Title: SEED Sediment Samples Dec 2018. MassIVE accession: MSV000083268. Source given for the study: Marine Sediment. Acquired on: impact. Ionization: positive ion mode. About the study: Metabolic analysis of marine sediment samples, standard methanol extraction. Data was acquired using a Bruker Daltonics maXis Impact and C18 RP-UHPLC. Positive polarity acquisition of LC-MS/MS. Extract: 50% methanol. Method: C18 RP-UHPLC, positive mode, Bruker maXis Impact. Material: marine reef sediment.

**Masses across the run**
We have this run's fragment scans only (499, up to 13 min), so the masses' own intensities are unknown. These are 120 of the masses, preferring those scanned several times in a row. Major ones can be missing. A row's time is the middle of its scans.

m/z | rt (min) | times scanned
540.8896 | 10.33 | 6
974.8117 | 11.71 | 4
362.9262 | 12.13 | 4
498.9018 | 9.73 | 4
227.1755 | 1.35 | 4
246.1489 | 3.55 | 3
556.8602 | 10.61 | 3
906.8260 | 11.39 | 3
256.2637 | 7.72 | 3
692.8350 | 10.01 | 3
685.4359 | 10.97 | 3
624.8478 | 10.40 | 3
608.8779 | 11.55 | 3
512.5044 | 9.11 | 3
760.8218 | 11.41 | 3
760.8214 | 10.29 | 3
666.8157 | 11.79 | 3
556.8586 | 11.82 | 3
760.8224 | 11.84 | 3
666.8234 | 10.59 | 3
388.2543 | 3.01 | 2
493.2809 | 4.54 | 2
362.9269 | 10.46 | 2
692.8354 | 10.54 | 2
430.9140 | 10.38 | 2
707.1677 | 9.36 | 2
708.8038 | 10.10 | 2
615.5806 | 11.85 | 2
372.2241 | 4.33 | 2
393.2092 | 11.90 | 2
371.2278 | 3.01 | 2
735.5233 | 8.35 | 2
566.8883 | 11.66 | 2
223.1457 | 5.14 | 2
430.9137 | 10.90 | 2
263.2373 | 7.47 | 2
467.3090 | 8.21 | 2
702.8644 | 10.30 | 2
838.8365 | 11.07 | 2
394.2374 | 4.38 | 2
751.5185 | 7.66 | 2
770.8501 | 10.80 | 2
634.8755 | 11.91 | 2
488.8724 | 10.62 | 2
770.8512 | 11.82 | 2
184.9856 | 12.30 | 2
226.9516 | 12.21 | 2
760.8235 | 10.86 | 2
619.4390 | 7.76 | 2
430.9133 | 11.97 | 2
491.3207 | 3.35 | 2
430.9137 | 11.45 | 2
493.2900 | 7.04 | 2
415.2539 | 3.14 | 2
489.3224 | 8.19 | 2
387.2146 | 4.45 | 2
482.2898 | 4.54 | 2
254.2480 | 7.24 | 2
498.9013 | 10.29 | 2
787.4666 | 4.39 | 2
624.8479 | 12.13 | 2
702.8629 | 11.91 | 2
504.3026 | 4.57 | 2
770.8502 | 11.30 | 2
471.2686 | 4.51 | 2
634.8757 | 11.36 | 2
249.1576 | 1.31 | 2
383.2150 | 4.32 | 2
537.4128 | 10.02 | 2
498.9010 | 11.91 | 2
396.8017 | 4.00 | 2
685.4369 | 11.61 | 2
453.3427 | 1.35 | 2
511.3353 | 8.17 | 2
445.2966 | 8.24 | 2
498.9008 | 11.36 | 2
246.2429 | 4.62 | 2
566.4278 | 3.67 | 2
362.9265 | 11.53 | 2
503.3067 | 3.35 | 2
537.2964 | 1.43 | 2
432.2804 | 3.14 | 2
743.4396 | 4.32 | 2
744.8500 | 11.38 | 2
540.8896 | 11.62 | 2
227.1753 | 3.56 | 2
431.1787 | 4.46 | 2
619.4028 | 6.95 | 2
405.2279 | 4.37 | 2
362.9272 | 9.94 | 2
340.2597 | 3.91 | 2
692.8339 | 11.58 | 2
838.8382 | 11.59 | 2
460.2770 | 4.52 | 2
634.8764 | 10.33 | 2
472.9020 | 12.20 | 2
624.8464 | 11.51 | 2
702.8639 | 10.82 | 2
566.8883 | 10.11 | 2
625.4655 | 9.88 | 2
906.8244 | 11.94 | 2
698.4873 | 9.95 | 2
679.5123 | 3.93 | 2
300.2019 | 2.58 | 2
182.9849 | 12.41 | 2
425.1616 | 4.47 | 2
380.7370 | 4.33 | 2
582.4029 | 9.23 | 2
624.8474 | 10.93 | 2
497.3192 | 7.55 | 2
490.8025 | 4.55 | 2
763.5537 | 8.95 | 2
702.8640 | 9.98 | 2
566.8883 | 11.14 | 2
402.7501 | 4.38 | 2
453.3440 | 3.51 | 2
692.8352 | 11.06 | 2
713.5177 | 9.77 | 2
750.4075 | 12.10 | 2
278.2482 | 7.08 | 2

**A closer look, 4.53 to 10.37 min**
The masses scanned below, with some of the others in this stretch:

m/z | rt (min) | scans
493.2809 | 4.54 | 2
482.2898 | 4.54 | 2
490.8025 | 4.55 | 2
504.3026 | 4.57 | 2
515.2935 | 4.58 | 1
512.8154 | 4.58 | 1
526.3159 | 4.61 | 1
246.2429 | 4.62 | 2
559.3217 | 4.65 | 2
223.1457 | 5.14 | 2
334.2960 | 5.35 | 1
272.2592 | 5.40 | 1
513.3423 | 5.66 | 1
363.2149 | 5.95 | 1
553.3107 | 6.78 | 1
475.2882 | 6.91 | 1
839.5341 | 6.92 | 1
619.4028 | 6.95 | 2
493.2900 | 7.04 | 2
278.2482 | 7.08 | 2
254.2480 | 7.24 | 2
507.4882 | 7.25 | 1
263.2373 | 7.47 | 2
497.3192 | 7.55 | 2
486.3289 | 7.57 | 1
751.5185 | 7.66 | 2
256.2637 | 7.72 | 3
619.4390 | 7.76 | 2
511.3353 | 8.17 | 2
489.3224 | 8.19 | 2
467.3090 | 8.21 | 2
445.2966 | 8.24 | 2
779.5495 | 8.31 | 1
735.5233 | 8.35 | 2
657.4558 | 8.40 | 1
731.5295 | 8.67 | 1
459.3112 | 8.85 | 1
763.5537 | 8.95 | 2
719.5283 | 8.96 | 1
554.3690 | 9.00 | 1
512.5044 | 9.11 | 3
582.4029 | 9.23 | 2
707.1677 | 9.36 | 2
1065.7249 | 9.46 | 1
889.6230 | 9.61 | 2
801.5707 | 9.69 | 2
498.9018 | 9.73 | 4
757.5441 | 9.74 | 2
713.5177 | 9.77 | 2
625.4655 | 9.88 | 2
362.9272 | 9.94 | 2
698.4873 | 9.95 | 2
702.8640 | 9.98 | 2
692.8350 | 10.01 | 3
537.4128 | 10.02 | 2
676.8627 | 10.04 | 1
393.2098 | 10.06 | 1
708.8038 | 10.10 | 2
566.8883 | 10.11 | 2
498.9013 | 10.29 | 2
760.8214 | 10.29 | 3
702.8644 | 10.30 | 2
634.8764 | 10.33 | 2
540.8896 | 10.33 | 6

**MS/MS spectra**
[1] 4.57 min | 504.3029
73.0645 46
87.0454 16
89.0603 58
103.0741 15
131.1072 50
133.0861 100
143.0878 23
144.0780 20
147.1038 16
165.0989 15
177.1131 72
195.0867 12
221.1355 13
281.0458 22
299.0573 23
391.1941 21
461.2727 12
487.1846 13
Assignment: Ion formula probably C21H46NO12+. This scan alone may not settle the call.
Assigned peaks: 73.0645 C4H9O+ | 89.0603 C4H9O2+ | 131.1072 C7H15O2+ | 133.0861 C6H13O3+ | 147.1038 C10H13N+• | 177.1131 C8H17O4+ | 195.0867 C7H15O6+

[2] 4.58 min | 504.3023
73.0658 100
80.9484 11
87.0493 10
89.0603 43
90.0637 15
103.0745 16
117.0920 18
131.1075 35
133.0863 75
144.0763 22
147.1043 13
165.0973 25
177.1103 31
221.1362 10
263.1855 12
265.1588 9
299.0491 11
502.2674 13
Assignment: Ion formula probably C21H46NO12+.
Assigned peaks: 73.0658 C4H9O+ | 89.0603 C4H9O2+ | 117.0920 C6H13O2+ | 131.1075 C7H15O2+ | 133.0863 C6H13O3+ | 147.1043 C10H13N+• | 263.1855 C13H27O5+ | 265.1588 C19H21O+
Chance of each structure for C21H42O12 [M+NH4]+: O=C(O)CCOCCOCCOCCOCCOCCOCCOCCOCCOCCO: 0.11 | something else: 0.89

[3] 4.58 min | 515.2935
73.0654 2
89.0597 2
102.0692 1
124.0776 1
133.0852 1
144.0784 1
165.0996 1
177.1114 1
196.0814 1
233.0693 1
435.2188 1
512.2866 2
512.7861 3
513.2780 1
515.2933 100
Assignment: Low-mass fragments fit 89.0597 C4H9O2+, 73.0654 C4H9O+.

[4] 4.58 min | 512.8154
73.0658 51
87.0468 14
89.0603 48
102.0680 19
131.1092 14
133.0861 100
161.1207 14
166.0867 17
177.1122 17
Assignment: Low-mass fragments fit 133.0861 C6H13O3+, 89.0603 C4H9O2+.

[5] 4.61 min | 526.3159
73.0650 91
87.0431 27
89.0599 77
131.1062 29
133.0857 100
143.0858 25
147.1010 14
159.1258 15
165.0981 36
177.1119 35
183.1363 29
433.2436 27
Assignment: Low-mass fragments fit 143.0858 C11H11+, 89.0599 C4H9O2+, 73.0650 C4H9O+.

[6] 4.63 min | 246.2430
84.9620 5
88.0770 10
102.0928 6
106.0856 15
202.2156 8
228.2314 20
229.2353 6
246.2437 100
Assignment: The ion is C14H32NO2+. This scan alone may not settle the call.

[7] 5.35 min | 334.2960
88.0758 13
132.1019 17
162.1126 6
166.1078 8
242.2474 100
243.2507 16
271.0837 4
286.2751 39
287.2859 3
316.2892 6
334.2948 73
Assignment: C18H40NO4+; most likely C18H39NO4 as [M+H]+. No structure assigned.

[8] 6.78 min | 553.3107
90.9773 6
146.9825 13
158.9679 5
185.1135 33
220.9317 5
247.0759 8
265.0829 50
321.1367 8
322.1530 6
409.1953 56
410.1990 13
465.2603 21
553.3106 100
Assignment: C24H51NaO10P+; most likely C24H51O10P as [M+Na]+. No structure assigned.

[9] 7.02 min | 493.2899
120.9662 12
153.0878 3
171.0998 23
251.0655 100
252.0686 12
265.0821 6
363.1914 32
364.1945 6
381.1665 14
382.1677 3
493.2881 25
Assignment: C22H47NaO8P+; most likely C22H47O8P as [M+Na]+. No structure assigned.
Assigned peaks: 171.0998 C7H16NaO3+ | 251.0655 C7H17NaO6P+ | 265.0821 C8H19NaO6P+ | 363.1914 C15H33NaO6P+ | 381.1665 C14H31NaO8P+ | 493.2881 C22H47NaO8P+ (precursor)

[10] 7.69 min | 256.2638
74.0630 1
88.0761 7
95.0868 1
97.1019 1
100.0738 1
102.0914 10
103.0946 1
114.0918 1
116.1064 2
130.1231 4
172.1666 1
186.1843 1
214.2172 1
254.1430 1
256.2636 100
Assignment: [M+H]+ of C16H33NO; probably Palmitamide, CCCCCCCCCCCCCCCC(N)=O or a near isomer. Class: Fatty Acyls.
Assigned peaks: 88.0761 C4H10NO+ | 97.1019 C7H13+ | 102.0914 C5H12NO+ | 114.0918 C6H12NO+ | 116.1064 C6H14NO+ | 130.1231 C7H16NO+ | 214.2172 C13H28NO+ | 256.2636 C16H34NO+ (precursor)

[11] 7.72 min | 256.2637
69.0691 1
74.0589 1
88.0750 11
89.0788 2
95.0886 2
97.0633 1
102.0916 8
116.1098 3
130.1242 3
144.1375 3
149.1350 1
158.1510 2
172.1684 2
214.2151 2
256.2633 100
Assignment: C16H34NO+; most likely C16H33NO as [M+H]+. No structure assigned. This scan alone may not settle the call.
Assigned peaks: 69.0691 C5H9+ | 88.0750 C4H10NO+ | 102.0916 C5H12NO+ | 256.2633 C16H34NO+ (precursor)
Chance of each structure for C16H33NO [M+H]+: N-undecylpentanamide, CCCCCCCCCCCNC(=O)CCCC: 0.23 | N-(9-methyldecyl)pentanamide, CCCCC(=O)NCCCCCCCCC(C)C: 0.08 | N-dodecylbutanamide, CCCCCCCCCCCCNC(=O)CCC: 0.03 | something else: 0.66

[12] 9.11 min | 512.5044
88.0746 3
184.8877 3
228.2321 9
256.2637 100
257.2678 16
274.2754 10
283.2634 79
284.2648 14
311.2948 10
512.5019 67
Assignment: Formula candidates: C32H66NO3+ 0.90. The first would be C32H65NO3 as [M+H]+. If C32H66NO3+: assigned product ions: 311.2948 C20H39O2+, 283.2634 C18H35O2+, 274.2754 C16H36NO2+, 256.2637 C16H34NO+, 228.2321 C14H30NO+.

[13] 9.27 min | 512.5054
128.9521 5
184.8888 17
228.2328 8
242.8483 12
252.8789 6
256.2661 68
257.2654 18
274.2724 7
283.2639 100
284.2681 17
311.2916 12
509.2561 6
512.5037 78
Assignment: The ion is C32H66NO3+. This scan alone may not settle the call.

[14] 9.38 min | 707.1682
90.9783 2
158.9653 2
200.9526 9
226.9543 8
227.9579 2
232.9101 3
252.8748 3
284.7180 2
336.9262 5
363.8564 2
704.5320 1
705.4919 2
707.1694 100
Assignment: Likely siloxane background ion. This scan alone may not settle the call.

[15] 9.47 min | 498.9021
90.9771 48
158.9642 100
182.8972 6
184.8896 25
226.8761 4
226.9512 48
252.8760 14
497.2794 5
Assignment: Likely salt cluster ion.

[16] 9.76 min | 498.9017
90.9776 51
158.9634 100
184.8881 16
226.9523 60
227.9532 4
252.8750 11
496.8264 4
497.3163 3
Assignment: Likely salt cluster ion.

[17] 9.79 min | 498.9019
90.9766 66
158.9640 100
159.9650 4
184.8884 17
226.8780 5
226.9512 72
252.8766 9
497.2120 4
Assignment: Likely salt cluster ion.

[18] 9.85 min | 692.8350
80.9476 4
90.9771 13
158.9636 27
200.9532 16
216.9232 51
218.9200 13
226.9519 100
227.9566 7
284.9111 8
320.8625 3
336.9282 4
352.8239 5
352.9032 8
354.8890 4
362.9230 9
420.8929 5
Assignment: Likely inorganic or metal-containing ion.

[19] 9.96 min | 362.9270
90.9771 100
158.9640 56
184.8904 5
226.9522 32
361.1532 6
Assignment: Likely salt cluster ion.

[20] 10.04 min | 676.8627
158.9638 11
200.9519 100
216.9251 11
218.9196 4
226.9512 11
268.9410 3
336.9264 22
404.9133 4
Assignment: Likely inorganic or metal-containing ion.

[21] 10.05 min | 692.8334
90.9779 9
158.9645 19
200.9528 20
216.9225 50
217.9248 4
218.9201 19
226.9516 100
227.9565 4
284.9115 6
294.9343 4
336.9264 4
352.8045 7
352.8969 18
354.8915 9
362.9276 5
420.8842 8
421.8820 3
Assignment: Likely inorganic or metal-containing ion.

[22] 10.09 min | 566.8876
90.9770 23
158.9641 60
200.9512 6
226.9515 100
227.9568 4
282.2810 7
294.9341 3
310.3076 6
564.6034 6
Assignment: Likely salt cluster ion.

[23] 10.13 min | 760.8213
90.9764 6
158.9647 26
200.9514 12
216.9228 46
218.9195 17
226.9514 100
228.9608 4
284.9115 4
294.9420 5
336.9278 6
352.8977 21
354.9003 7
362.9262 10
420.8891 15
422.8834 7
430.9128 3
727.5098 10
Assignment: Probably not a sample metabolite as such: salt cluster ion, C10H10O20ClNa12+.

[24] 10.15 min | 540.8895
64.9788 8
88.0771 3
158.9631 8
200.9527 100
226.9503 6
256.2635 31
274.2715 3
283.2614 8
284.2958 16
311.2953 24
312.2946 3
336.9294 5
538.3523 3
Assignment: Likely inorganic or metal-containing ion.

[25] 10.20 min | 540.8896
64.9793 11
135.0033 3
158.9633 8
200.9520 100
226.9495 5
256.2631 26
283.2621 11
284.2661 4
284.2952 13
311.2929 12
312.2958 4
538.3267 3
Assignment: Likely inorganic or metal-containing ion.

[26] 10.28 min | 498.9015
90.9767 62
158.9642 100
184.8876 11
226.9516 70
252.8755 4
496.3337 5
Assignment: Likely salt cluster ion.

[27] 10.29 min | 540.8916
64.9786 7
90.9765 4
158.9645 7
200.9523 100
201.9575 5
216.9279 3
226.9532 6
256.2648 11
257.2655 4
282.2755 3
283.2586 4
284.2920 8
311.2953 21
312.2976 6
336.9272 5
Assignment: Likely inorganic or metal-containing ion.

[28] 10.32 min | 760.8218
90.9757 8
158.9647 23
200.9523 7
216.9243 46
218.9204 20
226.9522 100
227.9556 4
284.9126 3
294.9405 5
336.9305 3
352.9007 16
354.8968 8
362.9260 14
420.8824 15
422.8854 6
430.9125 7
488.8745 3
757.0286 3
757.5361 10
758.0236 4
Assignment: Probably not a sample metabolite as such: salt cluster ion, C10H10O20ClNa12+.

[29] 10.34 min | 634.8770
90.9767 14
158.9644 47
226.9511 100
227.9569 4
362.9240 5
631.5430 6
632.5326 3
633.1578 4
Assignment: Likely salt cluster ion.

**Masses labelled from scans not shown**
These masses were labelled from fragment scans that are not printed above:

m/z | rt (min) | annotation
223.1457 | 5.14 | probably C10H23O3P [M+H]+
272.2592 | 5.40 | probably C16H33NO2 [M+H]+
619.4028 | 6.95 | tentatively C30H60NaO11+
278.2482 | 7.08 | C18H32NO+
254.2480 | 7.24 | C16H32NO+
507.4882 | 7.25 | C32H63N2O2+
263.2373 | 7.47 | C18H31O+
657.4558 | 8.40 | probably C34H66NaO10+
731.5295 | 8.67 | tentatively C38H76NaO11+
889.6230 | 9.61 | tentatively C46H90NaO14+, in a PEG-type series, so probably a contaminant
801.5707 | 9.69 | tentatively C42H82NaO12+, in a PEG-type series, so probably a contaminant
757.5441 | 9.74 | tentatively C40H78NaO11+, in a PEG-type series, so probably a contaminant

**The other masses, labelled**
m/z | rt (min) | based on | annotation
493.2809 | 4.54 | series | likely a PEG-type polymer or detergent, one of a series with steps of C2H4O
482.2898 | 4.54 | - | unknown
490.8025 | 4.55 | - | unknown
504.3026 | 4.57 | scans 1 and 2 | tentatively C21H46NO12+
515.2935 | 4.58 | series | likely a PEG-type polymer or detergent, one of a series with steps of C2H4O
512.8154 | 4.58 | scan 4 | unknown
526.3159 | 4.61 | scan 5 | unknown
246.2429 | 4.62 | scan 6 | probably C14H32NO2+
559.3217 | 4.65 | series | likely a PEG-type polymer or detergent, one of a series with steps of C2H4O
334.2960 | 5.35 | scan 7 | probably C18H39NO4 [M+H]+
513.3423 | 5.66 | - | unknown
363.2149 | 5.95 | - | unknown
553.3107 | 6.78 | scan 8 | probably C24H51O10P [M+Na]+
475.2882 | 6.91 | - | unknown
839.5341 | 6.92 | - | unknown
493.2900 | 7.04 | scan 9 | probably C22H47O8P [M+Na]+
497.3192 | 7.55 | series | likely a PEG-type polymer or detergent, one of a series with steps of C2H4O
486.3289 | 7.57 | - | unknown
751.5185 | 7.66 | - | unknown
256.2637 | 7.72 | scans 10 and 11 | likely Palmitamide or an isomer, C16H33NO [M+H]+, usually a lab contaminant
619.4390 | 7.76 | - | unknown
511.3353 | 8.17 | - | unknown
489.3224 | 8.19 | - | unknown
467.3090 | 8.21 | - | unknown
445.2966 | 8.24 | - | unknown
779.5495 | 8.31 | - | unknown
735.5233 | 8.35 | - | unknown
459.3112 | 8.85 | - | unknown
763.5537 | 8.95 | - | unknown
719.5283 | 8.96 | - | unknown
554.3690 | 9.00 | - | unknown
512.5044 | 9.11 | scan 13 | probably C32H66NO3+
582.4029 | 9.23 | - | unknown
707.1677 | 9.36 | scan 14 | probably a siloxane background ion
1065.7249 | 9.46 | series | likely a PEG-type polymer or detergent, one of a series with steps of C2H4O
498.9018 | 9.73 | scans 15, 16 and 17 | probably a salt cluster ion
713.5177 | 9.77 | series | likely a PEG-type polymer or detergent, one of a series with steps of C2H4O
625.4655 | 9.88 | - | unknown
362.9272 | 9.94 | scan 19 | probably a salt cluster ion
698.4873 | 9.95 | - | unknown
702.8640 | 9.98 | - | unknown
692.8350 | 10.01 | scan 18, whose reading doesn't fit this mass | unknown
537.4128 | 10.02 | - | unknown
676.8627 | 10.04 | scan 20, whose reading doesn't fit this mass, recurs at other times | unknown (perhaps background, or a peak's tail)
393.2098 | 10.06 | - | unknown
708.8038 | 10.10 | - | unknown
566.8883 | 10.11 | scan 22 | probably a salt cluster ion
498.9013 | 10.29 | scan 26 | probably a salt cluster ion
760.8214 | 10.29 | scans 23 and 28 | probably a salt cluster ion
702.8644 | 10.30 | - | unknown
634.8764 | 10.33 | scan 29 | probably a salt cluster ion
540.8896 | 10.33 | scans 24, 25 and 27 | probably an inorganic or metal-containing ion